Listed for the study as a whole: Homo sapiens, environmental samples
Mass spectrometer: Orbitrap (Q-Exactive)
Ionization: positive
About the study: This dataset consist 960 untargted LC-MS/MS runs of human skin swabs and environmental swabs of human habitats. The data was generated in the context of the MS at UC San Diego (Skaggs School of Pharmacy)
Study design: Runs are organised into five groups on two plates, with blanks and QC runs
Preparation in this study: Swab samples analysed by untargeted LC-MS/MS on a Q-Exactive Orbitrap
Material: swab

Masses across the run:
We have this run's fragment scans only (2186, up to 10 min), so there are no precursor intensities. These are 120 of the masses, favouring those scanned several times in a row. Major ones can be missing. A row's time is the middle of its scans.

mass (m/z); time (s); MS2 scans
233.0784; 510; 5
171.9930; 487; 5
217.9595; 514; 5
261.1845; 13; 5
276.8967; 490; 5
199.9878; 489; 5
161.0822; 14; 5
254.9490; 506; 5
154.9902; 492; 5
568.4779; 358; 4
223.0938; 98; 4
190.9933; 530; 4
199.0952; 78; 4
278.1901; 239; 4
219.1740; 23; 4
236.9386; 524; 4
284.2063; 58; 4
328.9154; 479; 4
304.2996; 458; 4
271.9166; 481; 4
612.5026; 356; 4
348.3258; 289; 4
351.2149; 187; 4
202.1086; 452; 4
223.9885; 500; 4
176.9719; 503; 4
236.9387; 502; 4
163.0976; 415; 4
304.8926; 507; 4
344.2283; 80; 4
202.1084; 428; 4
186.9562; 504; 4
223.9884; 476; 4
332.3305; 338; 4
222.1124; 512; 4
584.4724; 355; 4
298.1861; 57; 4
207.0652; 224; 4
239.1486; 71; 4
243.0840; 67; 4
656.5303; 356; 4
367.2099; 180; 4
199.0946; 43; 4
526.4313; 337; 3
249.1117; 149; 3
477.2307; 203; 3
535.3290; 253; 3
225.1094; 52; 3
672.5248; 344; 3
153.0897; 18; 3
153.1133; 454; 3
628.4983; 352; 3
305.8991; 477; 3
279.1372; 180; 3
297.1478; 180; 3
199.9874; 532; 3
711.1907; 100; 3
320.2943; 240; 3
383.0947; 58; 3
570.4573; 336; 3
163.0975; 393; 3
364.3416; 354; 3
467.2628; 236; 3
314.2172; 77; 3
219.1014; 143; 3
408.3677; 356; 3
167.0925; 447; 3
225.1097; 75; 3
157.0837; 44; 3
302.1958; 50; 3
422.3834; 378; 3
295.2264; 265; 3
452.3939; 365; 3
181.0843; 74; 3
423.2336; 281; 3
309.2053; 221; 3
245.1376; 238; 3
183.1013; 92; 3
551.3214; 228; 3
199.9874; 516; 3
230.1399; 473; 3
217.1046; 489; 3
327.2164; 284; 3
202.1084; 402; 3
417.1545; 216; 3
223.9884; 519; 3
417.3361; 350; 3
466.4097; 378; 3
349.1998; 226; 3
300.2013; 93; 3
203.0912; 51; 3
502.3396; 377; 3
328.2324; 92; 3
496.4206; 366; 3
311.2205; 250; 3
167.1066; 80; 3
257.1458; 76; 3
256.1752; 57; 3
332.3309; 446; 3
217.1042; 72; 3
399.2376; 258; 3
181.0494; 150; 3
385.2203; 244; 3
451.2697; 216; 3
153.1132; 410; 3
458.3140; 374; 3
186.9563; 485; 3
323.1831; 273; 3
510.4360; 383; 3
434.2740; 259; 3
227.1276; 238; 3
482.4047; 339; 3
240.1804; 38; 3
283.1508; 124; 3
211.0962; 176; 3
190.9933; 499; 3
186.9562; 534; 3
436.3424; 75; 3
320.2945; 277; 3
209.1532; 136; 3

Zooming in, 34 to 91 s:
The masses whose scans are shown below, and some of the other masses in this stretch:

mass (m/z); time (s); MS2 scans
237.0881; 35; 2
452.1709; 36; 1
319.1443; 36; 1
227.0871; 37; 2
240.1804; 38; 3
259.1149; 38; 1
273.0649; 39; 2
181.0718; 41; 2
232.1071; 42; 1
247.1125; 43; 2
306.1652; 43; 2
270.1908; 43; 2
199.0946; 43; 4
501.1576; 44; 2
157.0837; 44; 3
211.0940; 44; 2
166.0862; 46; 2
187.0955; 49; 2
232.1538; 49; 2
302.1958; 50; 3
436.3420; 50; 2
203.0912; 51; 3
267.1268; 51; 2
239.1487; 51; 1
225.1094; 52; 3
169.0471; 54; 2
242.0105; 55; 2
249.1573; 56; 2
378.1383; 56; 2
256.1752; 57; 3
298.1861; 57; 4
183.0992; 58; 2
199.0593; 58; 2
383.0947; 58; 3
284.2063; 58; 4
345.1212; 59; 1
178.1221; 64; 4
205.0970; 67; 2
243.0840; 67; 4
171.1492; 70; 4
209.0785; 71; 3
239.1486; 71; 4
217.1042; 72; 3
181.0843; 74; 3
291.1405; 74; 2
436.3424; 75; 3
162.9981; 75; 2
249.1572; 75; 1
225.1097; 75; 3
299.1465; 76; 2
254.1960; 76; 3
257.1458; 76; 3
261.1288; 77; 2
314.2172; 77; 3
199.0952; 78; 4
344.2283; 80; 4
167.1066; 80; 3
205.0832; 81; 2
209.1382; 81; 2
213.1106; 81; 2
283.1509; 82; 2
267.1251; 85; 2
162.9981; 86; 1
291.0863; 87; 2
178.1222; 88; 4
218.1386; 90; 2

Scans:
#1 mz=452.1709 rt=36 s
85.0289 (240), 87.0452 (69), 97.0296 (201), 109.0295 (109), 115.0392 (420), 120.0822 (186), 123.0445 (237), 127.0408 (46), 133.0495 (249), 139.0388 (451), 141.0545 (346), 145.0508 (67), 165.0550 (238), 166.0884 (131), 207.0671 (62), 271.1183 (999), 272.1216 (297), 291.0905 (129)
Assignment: Low-mass fragments fit 123.0445 C7H7O2+, 115.0392 C5H7O3+, 85.0289 C4H5O2+.

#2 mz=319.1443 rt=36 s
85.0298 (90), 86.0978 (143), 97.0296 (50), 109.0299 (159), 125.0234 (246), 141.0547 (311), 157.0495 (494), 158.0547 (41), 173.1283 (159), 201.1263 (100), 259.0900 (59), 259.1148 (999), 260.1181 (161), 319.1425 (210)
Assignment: Unassigned.

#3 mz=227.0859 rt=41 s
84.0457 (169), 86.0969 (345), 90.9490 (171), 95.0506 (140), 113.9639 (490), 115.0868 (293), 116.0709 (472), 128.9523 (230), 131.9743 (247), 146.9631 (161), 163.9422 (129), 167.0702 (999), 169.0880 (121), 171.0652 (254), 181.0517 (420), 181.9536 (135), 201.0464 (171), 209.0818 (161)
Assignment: Low-mass fragments fit 116.0709 C5H10NO2+, 115.0868 C5H11N2O+, 86.0969 C5H12N+.

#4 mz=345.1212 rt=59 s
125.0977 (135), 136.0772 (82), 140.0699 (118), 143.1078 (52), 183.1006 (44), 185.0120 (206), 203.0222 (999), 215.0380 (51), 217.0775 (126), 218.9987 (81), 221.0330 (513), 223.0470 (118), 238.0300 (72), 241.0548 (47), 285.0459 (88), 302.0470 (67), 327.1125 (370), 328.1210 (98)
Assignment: C14H14FN8O2+ fits the precursor's mass; [M+H]+ of C14H13FN8O2. Structure not assigned.
Peak assignments: 327.1125 = C14H12FN8O+ (loss of H2O) | 140.0699 = C7H10NO2+

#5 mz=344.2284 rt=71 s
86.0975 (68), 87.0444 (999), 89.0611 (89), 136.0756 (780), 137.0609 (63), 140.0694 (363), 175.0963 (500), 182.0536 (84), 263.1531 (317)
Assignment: The ion is C14H34NO8+. A better scan would help confirm this.
Peak assignments: 175.0963 = C8H15O4+ | 87.0444 = C4H7O2+

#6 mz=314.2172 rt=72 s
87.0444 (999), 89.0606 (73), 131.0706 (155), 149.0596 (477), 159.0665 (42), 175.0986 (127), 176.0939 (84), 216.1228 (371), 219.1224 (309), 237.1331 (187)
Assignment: Ion formula probably C13H32NO7+. Another ion of the same compound would help confirm this.
Peak assignments: 237.1331 = C10H21O6+ | 219.1224 = C10H19O5+ | 216.1228 = C10H18NO4+ | 149.0596 = C9H9O2+ | 131.0706 = C6H11O3+ | 89.0606 = C4H9O2+ | 87.0444 = C4H7O2+

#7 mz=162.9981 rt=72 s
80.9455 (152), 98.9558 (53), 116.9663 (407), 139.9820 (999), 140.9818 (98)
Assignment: Likely inorganic or metal-containing ion.

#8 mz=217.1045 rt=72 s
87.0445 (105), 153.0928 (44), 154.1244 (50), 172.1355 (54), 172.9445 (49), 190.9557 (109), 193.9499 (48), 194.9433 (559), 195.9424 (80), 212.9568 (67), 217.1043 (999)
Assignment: Likely inorganic or metal-containing ion. A better scan would help confirm this.

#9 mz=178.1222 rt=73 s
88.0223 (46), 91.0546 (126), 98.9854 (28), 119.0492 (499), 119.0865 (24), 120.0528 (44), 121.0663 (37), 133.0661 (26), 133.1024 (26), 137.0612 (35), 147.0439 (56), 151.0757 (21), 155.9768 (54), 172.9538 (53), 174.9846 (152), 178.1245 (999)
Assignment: Neutral losses: C3H9N to 119.0492. Low-mass fragments fit 91.0546 C7H7+.

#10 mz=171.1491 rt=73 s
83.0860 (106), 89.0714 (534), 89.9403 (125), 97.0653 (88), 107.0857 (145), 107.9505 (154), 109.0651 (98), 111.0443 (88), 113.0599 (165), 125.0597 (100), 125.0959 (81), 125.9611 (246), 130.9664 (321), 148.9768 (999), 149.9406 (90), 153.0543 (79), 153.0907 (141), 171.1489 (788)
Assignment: Ion formula probably C9H19N2O+. Much of the strong signal is not assigned to this ion.

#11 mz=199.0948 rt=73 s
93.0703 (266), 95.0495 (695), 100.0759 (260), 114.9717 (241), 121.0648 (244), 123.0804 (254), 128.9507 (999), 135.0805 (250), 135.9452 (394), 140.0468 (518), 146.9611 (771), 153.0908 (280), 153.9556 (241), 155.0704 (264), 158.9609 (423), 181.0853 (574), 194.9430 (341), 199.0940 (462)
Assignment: Neutral losses: H2O to 181.0853, CH2O2 to 153.0908. Low-mass fragments fit 155.0704 C8H11O3+, 135.0805 C9H11O+, 121.0648 C8H9O+.

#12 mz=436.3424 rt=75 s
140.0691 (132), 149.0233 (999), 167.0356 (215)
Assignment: Ion formula probably C26H46NO4+.
Peak assignments: 149.0233 = C8H5O3+

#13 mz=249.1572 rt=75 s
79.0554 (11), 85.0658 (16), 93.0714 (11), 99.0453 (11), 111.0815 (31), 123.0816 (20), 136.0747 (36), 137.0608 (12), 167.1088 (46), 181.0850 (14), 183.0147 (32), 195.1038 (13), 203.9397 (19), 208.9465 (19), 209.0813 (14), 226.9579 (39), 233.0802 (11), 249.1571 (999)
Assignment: The ion is C12H22N2NaO2+. A better scan would help confirm this.

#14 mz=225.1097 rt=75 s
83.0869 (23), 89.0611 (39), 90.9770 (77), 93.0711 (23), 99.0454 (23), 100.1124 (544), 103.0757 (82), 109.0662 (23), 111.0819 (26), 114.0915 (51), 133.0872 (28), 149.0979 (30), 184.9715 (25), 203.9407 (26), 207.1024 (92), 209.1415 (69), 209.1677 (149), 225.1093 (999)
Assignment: Ion formula probably C10H18NaO4+. A better scan would help confirm this.

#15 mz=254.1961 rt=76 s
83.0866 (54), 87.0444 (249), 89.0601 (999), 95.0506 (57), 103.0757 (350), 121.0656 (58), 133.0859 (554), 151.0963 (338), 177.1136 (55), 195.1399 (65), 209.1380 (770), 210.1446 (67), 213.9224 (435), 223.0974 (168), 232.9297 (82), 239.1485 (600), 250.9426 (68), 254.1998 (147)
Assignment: Ion formula probably C11H28NO5+.
Peak assignments: 209.1380 = C9H21O5+ (loss of C2H7N) | 151.0963 = C6H15O4+ | 121.0656 = C8H9O+ | 103.0757 = C5H11O2+ | 89.0601 = C4H9O2+ | 87.0444 = C4H7O2+ | 83.0866 = C6H11+

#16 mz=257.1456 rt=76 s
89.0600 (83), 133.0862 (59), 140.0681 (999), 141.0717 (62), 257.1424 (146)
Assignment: The ion is C10H22N2NaO4+. A better scan would help confirm this.
Peak assignments: 140.0681 = C5H11NNaO2+ | 89.0600 = C4H9O2+

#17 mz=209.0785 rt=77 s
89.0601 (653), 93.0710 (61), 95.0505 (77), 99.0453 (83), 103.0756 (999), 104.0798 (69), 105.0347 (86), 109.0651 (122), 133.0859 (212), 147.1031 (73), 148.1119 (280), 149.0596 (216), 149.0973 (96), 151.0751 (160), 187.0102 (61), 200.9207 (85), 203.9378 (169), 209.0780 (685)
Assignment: Ion C9H14NaO4+, likely [M+Na]+ of C9H14O4; structure open. A better scan would help confirm this.
Peak assignments: 209.0780 = precursor | 151.0751 = C9H11O2+ | 149.0596 = C9H9O2+ | 109.0651 = C7H9O+ | 103.0756 = C5H11O2+ | 89.0601 = C4H9O2+

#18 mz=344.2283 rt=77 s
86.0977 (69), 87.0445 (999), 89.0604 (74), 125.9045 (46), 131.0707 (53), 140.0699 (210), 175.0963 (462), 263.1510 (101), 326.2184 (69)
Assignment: Ion formula probably C14H34NO8+. A better scan would help confirm this.
Peak assignments: 326.2184 = C14H32NO7+ (loss of H2O) | 175.0963 = C8H15O4+ | 131.0707 = C6H11O3+ | 89.0604 = C4H9O2+ | 87.0445 = C4H7O2+

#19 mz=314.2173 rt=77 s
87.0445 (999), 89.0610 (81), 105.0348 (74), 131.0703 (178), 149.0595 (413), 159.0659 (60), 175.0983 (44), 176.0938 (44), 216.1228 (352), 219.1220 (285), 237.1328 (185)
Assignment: Ion formula probably C13H32NO7+. Another ion of the same compound would help confirm this.
Peak assignments: 237.1328 = C10H21O6+ | 219.1220 = C10H19O5+ | 216.1228 = C10H18NO4+ | 159.0659 = C7H11O4+ | 149.0595 = C9H9O2+ | 131.0703 = C6H11O3+ | 87.0445 = C4H7O2+

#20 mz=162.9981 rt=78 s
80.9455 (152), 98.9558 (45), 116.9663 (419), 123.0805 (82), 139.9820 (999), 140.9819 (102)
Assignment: Likely inorganic or metal-containing ion.

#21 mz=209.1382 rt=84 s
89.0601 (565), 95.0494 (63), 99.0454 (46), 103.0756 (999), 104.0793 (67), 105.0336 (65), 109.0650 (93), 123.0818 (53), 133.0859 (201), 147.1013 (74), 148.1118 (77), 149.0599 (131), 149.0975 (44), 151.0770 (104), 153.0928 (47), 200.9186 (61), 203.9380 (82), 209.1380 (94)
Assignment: Tentatively COCCOCCOCCOCCO (C9H20O5, [M+H]+).
Ranked candidates for C9H20O5 [M+H]+: 54% COCCOCCOCCOCCO | 46% none of these
Peak assignments: 209.1380 = precursor | 147.1013 = C7H15O3+ (loss of C2H6O2) | 109.0650 = C7H9O+ | 103.0756 = C5H11O2+ | 95.0494 = C6H7O+ | 89.0601 = C4H9O2+

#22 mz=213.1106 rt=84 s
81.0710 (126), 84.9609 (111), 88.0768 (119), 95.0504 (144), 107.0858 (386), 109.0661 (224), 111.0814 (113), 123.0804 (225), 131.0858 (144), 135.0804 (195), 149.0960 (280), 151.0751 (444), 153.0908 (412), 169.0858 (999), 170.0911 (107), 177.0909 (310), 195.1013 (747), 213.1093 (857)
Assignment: Neutral losses: H2O to 195.1013, 2 H2O to 177.0909, C2H4O2 to 153.0908, CH2O2 + H2O to 149.0960. Low-mass fragments fit 107.0858 C8H11+.

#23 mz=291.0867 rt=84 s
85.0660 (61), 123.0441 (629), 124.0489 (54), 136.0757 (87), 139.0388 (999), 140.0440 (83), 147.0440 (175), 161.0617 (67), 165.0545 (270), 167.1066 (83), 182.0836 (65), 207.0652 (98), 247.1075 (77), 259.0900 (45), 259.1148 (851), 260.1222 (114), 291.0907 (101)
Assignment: Likely epicatechin, Oc1cc(O)c2c(c1)OC(c1ccc(O)c(O)c1)C(O)C2 (C15H14O6, [M+H]+). Likely class: Flavonoids.
Ranked candidates for C15H14O6 [M+H]+: 81% epicatechin, Oc1cc(O)c2c(c1)OC(c1ccc(O)c(O)c1)C(O)C2 | 3% Oc1cc(O)c(CC2OC2c2ccc(O)c(O)c2)c(O)c1 | 16% none of these
Peak assignments: 207.0652 = C11H11O4+ (loss of C4H4O2) | 165.0545 = C9H9O3+ | 147.0440 = C9H7O2+ | 139.0388 = C7H7O3+ | 123.0441 = C7H7O2+

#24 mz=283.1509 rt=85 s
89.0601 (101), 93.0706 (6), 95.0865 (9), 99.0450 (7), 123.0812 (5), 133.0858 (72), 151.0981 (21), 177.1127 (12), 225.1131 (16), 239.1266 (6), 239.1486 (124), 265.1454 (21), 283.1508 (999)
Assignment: Ion formula probably C13H24NaO5+. A better scan would help confirm this.

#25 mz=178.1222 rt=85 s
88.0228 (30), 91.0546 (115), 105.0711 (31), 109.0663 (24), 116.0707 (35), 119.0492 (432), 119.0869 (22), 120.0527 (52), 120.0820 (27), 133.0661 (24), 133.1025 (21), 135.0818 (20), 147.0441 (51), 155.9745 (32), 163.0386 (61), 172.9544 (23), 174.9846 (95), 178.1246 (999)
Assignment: Neutral losses: C3H9N to 119.0492. Low-mass fragments fit 91.0546 C7H7+.

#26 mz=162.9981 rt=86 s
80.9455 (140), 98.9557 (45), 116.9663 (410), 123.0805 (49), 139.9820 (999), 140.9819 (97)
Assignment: Likely inorganic or metal-containing ion.

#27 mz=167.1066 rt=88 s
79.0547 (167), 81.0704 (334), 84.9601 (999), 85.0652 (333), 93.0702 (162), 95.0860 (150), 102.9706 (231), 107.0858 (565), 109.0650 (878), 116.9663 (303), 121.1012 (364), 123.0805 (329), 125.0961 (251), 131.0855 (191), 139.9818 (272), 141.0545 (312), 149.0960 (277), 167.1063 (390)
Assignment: Ion C10H15O2+, likely [M+H]+ of C10H14O2; structure open.
Peak assignments: 167.1063 = precursor | 149.0960 = C10H13O+ (loss of H2O) | 131.0855 = C10H11+ (loss of 2 H2O) | 125.0961 = C8H13O+ (loss of C2H2O) | 123.0805 = C8H11O+ (loss of C2H4O) | 121.1012 = C9H13+ (loss of CH2O2) | 109.0650 = C7H9O+ (loss of C3H6O) | 107.0858 = C8H11+ (loss of C2H4O2) | 95.0860 = C7H11+ (loss of C3H4O2) | 93.0702 = C7H9+ (loss of C3H6O2) | 85.0652 = C5H9O+ (loss of C5H6O) | 81.0704 = C6H9+ (loss of C4H6O2) | 79.0547 = C6H7+ (loss of C4H8O2)

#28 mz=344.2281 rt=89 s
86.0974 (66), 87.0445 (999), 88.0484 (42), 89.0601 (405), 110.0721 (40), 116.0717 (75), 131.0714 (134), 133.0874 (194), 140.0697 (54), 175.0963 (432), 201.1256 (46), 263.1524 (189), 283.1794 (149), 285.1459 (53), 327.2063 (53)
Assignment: Likely heptaethylene glycol, OCCOCCOCCOCCOCCOCCOCCO (C14H30O8, [M+NH4]+). A better scan would help confirm this.
Ranked candidates for C14H30O8 [M+NH4]+: 70% heptaethylene glycol, OCCOCCOCCOCCOCCOCCOCCO | 30% none of these
Peak assignments: 175.0963 = C8H15O4+ | 131.0714 = C6H11O3+ | 89.0601 = C4H9O2+ | 87.0445 = C4H7O2+

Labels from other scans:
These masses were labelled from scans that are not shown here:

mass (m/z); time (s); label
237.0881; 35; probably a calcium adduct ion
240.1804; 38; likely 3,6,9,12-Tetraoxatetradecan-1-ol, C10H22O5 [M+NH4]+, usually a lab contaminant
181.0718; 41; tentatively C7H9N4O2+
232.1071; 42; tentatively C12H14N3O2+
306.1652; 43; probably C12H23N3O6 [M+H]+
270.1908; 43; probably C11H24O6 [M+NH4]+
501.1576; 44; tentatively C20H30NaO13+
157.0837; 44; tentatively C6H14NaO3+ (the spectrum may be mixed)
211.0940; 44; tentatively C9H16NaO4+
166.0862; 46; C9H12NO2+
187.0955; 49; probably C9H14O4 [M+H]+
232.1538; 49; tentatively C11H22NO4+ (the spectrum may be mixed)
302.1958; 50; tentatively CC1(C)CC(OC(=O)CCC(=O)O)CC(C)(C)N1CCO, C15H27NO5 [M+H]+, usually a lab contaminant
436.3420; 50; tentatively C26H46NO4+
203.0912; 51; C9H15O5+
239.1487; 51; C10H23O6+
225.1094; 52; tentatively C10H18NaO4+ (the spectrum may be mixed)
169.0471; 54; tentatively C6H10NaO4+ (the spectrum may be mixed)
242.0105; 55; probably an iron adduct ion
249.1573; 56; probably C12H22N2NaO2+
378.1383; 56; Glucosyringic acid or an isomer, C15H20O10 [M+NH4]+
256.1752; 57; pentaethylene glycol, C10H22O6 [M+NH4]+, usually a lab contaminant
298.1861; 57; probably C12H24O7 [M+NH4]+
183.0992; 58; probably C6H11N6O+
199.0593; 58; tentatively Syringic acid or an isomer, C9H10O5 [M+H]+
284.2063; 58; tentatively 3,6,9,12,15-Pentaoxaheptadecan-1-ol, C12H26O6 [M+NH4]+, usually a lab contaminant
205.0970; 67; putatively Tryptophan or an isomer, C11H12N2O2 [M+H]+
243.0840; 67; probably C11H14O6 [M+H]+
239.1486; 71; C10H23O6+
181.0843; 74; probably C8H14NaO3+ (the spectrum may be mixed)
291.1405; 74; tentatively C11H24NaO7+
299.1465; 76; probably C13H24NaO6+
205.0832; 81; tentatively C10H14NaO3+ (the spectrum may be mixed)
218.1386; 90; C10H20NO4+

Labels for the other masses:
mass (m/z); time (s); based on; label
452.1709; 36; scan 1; unknown
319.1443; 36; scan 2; unknown
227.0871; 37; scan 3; unknown
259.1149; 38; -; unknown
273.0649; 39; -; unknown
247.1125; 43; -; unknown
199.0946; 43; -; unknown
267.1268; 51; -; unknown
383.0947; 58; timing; probably [M+Na]+ of the molecule that gives 378.1383 (Glucosyringic acid or an isomer)
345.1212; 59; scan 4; probably C14H13FN8O2 [M+H]+
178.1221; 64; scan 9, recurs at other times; unknown (perhaps background, or a peak's tail)
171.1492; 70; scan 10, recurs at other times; tentatively C9H19N2O+ (the spectrum may be mixed) (perhaps background, or a peak's tail)
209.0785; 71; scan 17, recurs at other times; probably C9H14O4 [M+Na]+ (perhaps background, or a peak's tail)
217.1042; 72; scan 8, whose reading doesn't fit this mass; unknown
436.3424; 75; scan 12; tentatively C26H46NO4+
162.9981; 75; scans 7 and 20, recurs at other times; probably an inorganic or metal-containing ion (perhaps background, or a peak's tail)
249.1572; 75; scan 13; probably C12H22N2NaO2+
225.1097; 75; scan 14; tentatively C10H18NaO4+
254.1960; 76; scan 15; tentatively C11H28NO5+
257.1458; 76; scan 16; probably C10H22N2NaO4+
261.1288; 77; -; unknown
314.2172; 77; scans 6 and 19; tentatively C13H32NO7+
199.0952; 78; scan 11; unknown
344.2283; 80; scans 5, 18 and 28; likely heptaethylene glycol, C14H30O8 [M+NH4]+, usually a lab contaminant
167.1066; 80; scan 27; probably C10H14O2 [M+H]+
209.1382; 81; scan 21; tentatively COCCOCCOCCOCCO, C9H20O5 [M+H]+, usually a lab contaminant
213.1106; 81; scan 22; unknown
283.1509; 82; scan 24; tentatively C13H24NaO5+
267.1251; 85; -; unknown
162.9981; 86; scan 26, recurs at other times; probably an inorganic or metal-containing ion (perhaps background, or a peak's tail)
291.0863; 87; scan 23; likely epicatechin, C15H14O6 [M+H]+
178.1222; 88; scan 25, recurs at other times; unknown (perhaps background, or a peak's tail)

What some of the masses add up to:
- At 56 s, 2 masses probably come from one molecule, Glucosyringic acid or an isomer (C15H20O10): 378.1383 [M+NH4]+ and 383.0947 [M+Na]+.